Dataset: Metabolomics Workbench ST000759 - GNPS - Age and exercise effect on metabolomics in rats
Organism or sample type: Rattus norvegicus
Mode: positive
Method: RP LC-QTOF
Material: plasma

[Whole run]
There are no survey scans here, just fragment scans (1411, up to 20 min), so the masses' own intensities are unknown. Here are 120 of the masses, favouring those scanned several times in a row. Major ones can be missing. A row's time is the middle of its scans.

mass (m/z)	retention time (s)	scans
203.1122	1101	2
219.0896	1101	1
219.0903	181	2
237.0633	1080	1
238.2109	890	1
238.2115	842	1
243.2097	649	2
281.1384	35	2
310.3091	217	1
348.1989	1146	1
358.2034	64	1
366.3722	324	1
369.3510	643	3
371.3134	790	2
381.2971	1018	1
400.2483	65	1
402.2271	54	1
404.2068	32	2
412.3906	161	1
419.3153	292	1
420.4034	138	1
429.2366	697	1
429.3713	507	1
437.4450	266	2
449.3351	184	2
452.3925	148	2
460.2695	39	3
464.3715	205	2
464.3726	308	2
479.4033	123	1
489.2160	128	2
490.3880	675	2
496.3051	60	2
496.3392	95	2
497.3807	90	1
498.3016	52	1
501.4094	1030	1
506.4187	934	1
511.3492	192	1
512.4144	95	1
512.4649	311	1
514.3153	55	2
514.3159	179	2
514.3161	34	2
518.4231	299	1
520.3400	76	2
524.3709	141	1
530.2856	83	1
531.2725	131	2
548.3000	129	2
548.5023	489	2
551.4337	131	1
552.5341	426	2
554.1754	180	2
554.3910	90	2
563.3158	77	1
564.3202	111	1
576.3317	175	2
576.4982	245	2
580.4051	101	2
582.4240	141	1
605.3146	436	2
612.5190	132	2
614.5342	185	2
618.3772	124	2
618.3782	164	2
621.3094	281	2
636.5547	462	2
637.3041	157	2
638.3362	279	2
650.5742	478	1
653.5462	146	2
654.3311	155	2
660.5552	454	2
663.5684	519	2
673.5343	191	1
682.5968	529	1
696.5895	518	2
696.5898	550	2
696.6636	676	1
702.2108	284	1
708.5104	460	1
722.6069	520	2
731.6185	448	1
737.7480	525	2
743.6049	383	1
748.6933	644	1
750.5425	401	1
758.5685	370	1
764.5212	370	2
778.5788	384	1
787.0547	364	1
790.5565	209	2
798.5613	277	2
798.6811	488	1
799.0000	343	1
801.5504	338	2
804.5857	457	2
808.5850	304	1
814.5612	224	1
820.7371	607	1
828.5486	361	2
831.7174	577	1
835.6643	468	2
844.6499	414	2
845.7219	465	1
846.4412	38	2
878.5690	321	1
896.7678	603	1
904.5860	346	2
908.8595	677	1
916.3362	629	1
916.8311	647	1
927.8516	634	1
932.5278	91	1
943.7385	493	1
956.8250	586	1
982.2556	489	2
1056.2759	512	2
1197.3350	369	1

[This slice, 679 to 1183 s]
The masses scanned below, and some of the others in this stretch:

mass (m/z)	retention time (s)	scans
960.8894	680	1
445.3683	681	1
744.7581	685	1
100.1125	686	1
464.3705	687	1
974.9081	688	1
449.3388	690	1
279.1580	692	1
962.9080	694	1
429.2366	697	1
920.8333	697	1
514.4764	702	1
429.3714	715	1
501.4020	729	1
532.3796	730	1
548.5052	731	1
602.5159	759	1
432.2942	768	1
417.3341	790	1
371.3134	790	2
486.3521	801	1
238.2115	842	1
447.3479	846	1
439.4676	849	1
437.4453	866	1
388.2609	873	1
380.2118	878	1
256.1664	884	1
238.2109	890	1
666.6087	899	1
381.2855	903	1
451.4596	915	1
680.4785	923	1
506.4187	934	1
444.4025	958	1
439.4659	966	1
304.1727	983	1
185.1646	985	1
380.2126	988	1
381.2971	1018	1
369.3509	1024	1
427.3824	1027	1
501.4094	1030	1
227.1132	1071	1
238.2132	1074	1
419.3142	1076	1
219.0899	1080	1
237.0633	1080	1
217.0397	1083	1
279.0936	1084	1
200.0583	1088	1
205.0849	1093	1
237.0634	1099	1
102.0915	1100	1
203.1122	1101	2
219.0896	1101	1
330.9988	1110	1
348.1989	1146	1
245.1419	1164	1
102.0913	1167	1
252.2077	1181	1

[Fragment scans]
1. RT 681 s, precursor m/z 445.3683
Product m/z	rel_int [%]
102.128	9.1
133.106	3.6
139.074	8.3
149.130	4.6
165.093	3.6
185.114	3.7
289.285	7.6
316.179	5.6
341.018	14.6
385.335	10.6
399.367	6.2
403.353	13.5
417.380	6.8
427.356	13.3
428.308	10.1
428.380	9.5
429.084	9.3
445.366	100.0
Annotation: Tentative composition C29H49O3+. The call may need more than this one scan.

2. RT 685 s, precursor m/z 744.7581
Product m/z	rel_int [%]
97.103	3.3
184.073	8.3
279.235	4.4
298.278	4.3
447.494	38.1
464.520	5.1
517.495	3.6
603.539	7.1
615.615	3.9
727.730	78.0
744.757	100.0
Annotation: C50H98NO2+; most likely C50H94O2 as [M+NH4]+. No structure assigned.
Fragment ions:
- 447.494: C32H63+
- 464.520: C32H66N+
- 517.495: C35H65O2+
- 727.730: C50H95O2+
- 744.757: C50H98NO2+ (precursor)
Candidates for C50H94O2 [M+NH4]+, with the chance of each:
- dotriacontyl (9Z,12Z,15Z)-octadeca-9,12,15-trienoate, CCC=CCC=CCC=CCCCCCCCC(=O)OCCCCCCCCCCCCCCCCCCCCCCCCCCCCCCCC, p=0.28
- CCC=CCC=CCC=CCCCCCCCC(=O)OCCCCCCCCCCCCCCCCCCCCCCCCCCCCC(C)CC, p=0.08
- CCC=CCC=CCC=CCCCCCCCC(=O)OCCCCCCCCCCCCCCCCCCCCCCCCCCCCCC(C)C, p=0.07
- something else, p=0.57

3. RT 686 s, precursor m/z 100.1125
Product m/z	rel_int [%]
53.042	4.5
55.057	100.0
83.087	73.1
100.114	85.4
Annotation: Ion formula C6H14N+; adduct and structure open. May be an in-source fragment.

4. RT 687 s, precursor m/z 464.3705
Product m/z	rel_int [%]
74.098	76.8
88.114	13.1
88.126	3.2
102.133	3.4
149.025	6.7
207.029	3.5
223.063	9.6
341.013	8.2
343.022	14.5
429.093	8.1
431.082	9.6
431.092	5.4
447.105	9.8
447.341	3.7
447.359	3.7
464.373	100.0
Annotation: Tentative composition C28H50NO4+. This scan alone may not settle the call.

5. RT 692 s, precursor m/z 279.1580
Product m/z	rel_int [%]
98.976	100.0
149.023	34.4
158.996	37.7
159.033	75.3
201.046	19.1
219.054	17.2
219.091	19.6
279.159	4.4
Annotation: Probably not a sample metabolite as such: calcium adduct ion, CaC10H27N2O4+.

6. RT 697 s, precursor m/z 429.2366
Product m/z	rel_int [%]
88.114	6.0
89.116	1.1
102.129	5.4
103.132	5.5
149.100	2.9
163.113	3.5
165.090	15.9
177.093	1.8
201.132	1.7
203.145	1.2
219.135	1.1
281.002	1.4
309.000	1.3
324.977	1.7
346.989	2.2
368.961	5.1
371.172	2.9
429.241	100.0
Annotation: By mass alone: 163.113 C11H15O+, 102.129 C6H16N+.

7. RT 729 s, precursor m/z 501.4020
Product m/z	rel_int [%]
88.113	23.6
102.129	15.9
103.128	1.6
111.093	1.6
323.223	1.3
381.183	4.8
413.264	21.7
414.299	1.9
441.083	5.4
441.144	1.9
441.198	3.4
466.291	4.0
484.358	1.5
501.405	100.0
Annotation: By mass alone: 111.093 C6H11N2+, 102.129 C6H16N+, 88.113 C5H14N+.

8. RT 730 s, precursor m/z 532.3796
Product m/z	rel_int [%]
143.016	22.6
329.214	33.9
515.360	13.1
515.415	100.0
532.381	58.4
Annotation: Tentative composition C28H54NO8+. Some main peaks are unassigned, so the spectrum may be mixed.

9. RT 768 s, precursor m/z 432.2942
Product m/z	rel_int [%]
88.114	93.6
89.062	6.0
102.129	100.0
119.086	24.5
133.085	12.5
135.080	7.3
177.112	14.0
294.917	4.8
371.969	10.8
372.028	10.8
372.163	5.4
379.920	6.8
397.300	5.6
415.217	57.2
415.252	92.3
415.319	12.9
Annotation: By mass alone: 119.086 C9H11+, 102.129 C6H16N+.

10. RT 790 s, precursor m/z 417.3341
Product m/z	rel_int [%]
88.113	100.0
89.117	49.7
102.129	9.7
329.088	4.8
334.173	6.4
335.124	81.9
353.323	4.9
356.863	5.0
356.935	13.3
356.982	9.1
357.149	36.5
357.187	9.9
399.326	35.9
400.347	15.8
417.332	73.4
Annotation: Losses from the precursor: H2O to 399.326. By mass alone: 102.129 C6H16N+, 88.113 C5H14N+.

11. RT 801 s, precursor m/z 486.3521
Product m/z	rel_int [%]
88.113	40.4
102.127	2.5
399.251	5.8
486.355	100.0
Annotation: By mass alone: 102.127 C6H16N+, 88.113 C5H14N+. Formula candidates: C25H48N3O6+ 0.10.

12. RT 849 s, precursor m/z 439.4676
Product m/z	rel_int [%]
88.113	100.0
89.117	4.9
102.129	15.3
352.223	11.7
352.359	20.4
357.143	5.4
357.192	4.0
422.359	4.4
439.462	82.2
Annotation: By mass alone: 102.129 C6H16N+, 88.113 C5H14N+.

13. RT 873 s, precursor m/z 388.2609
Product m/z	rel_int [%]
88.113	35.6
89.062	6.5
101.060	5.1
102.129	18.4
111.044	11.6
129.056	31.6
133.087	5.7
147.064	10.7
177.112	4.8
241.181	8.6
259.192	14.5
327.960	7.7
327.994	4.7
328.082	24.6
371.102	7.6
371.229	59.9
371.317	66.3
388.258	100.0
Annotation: By mass alone: 129.056 C6H9O3+, 88.113 C5H14N+.

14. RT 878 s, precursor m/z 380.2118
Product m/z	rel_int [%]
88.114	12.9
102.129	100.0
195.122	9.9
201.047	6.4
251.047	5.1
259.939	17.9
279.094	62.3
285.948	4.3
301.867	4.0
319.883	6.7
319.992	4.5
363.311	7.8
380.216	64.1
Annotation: By mass alone: 102.129 C6H16N+. Formula candidates: C26H26N3+ 0.18.

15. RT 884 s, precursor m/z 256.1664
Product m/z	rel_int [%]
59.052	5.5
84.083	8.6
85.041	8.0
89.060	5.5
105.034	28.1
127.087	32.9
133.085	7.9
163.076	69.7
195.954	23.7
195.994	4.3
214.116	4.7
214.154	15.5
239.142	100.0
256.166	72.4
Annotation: Tentative composition C12H22N3O3+.

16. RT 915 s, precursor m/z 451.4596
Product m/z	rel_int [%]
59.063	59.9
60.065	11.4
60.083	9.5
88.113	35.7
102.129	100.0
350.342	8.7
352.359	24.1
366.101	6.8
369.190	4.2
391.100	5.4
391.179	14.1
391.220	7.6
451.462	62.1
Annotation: By mass alone: 102.129 C6H16N+, 88.113 C5H14N+.

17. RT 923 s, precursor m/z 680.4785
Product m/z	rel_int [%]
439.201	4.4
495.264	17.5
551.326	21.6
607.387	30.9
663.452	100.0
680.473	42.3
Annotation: [M+NH4]+ of C42H63O4P, probably Tris(2,4-di-tert-butylphenyl)phosphate, CC(C)(C)c1ccc(OP(=O)(Oc2ccc(C(C)(C)C)cc2C(C)(C)C)Oc2ccc(C(C)(C)C)cc2C(C)(C)C)c(C(C)(C)C)c1. Class: Organic phosphoric acids and derivatives.
Fragment ions:
- 439.201: C26H32O4P+
- 495.264: C30H40O4P+
- 551.326: C34H48O4P+
- 663.452: C42H64O4P+
Candidates for C42H63O4P [M+NH4]+, with the chance of each:
- Tris(2,4-di-tert-butylphenyl)phosphate, CC(C)(C)c1ccc(OP(=O)(Oc2ccc(C(C)(C)C)cc2C(C)(C)C)Oc2ccc(C(C)(C)C)cc2C(C)(C)C)c(C(C)(C)C)c1, p=0.73
- tris(3,5-ditert-butylphenyl) phosphate, CC(C)(C)c1cc(OP(=O)(Oc2cc(C(C)(C)C)cc(C(C)(C)C)c2)Oc2cc(C(C)(C)C)cc(C(C)(C)C)c2)cc(C(C)(C)C)c1, p=0.04
- something else, p=0.23

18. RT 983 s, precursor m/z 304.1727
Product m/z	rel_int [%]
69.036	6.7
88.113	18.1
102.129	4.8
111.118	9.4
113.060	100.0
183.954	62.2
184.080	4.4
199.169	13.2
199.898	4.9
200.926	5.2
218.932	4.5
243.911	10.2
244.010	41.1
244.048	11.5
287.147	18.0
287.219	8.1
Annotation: Losses from the precursor: NH3 to 287.147. By mass alone: 111.118 C8H15+, 88.113 C5H14N+.

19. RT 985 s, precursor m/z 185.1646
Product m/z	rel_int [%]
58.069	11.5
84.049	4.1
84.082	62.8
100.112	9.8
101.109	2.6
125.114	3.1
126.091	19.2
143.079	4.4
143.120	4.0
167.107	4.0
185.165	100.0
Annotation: Tentative composition C10H21N2O+. The call may need more than this one scan.

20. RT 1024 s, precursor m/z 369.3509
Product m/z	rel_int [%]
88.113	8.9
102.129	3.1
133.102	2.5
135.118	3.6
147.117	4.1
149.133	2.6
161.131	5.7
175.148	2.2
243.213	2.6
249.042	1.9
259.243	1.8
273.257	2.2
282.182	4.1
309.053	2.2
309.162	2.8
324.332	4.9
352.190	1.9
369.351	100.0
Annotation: Tentative composition C27H45+.

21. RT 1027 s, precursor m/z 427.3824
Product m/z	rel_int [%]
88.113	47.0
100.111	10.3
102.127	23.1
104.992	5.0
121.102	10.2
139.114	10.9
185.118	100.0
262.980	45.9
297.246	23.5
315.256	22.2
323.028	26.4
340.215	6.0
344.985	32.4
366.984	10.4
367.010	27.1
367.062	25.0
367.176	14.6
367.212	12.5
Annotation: By mass alone: 121.102 C9H13+, 102.127 C6H16N+, 100.111 C6H14N+, 88.113 C5H14N+.

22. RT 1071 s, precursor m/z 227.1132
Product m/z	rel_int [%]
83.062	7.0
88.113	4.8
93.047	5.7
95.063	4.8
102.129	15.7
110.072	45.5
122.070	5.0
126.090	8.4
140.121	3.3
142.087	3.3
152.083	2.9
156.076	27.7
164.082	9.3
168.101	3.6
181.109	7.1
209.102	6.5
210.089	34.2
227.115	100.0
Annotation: [M+H]+ of C9H14N4O3, probably Carnosine, NCCC(=O)NC(Cc1cnc[nH]1)C(=O)O. Class: Peptidomimetics.
Fragment ions:
- 110.072: C5H8N3+ histidine immonium
- 142.087: C7H12NO2+
- 152.083: C7H10N3O+
- 164.082: C8H10N3O+
- 181.109: C8H13N4O+
- 209.102: C9H13N4O2+
- 210.089: C9H12N3O3+
- 227.115: C9H15N4O3+ (precursor)
Candidates for C9H14N4O3 [M+H]+, with the chance of each:
- Carnosine, NCCC(=O)NC(Cc1cnc[nH]1)C(=O)O, p=0.72
- something else, p=0.28

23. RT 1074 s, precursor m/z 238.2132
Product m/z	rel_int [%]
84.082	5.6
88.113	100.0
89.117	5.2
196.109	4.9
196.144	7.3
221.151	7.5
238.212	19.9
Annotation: By mass alone: 88.113 C5H14N+.

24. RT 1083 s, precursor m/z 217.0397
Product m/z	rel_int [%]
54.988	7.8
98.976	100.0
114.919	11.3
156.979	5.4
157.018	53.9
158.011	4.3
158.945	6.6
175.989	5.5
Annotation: Formula candidates: C5H15O5P2+ 0.10.

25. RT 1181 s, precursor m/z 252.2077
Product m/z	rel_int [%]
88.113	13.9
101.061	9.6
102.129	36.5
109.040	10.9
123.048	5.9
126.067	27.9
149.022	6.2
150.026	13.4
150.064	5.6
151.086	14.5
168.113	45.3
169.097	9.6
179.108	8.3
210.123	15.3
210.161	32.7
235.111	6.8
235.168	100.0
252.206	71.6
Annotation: Losses from the precursor: C3H6 to 210.161. By mass alone: 102.129 C6H16N+, 88.113 C5H14N+. Formula candidates: C14H26N3O+ 0.10.

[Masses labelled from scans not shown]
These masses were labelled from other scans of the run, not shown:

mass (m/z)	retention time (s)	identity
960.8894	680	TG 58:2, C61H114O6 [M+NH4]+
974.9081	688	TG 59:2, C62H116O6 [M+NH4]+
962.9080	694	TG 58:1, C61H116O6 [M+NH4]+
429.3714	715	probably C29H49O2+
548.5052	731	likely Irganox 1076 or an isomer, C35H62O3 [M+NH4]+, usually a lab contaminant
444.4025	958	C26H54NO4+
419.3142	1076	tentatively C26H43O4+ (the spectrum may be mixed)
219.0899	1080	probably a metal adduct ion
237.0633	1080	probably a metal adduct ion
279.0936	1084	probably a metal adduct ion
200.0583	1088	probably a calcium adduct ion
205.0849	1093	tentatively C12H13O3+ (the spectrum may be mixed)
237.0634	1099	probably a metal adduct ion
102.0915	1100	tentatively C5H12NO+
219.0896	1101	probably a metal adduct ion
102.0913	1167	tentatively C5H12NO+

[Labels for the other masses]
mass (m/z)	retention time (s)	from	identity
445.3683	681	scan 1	tentatively C29H49O3+
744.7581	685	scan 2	probably C50H94O2 [M+NH4]+
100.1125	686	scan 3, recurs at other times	probably C6H14N+ (perhaps background, or a peak's tail)
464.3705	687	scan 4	tentatively C28H50NO4+
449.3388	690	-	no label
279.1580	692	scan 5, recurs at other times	probably a calcium adduct ion (perhaps background, or a peak's tail)
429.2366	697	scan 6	no label
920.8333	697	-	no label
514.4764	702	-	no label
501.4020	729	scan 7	no label
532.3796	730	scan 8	tentatively C28H54NO8+ (the spectrum may be mixed)
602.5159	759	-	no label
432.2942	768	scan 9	no label
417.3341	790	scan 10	no label
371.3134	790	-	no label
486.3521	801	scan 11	no label
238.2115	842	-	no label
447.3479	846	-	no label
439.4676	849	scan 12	no label
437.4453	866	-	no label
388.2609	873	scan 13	no label
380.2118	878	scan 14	no label
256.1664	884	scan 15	tentatively C12H22N3O3+
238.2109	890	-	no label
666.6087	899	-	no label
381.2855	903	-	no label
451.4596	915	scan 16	no label
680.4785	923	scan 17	likely Tris(2,4-di-tert-butylphenyl)phosphate, C42H63O4P [M+NH4]+, usually a lab contaminant
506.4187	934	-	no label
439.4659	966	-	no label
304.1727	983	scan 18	no label
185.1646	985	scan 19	tentatively C10H21N2O+
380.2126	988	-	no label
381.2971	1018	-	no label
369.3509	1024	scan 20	tentatively C27H45+
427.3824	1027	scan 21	no label
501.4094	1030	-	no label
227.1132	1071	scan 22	likely Carnosine, C9H14N4O3 [M+H]+
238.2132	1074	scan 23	no label
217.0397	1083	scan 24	no label
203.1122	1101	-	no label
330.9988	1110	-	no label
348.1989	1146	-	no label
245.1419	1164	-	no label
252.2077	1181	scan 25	no label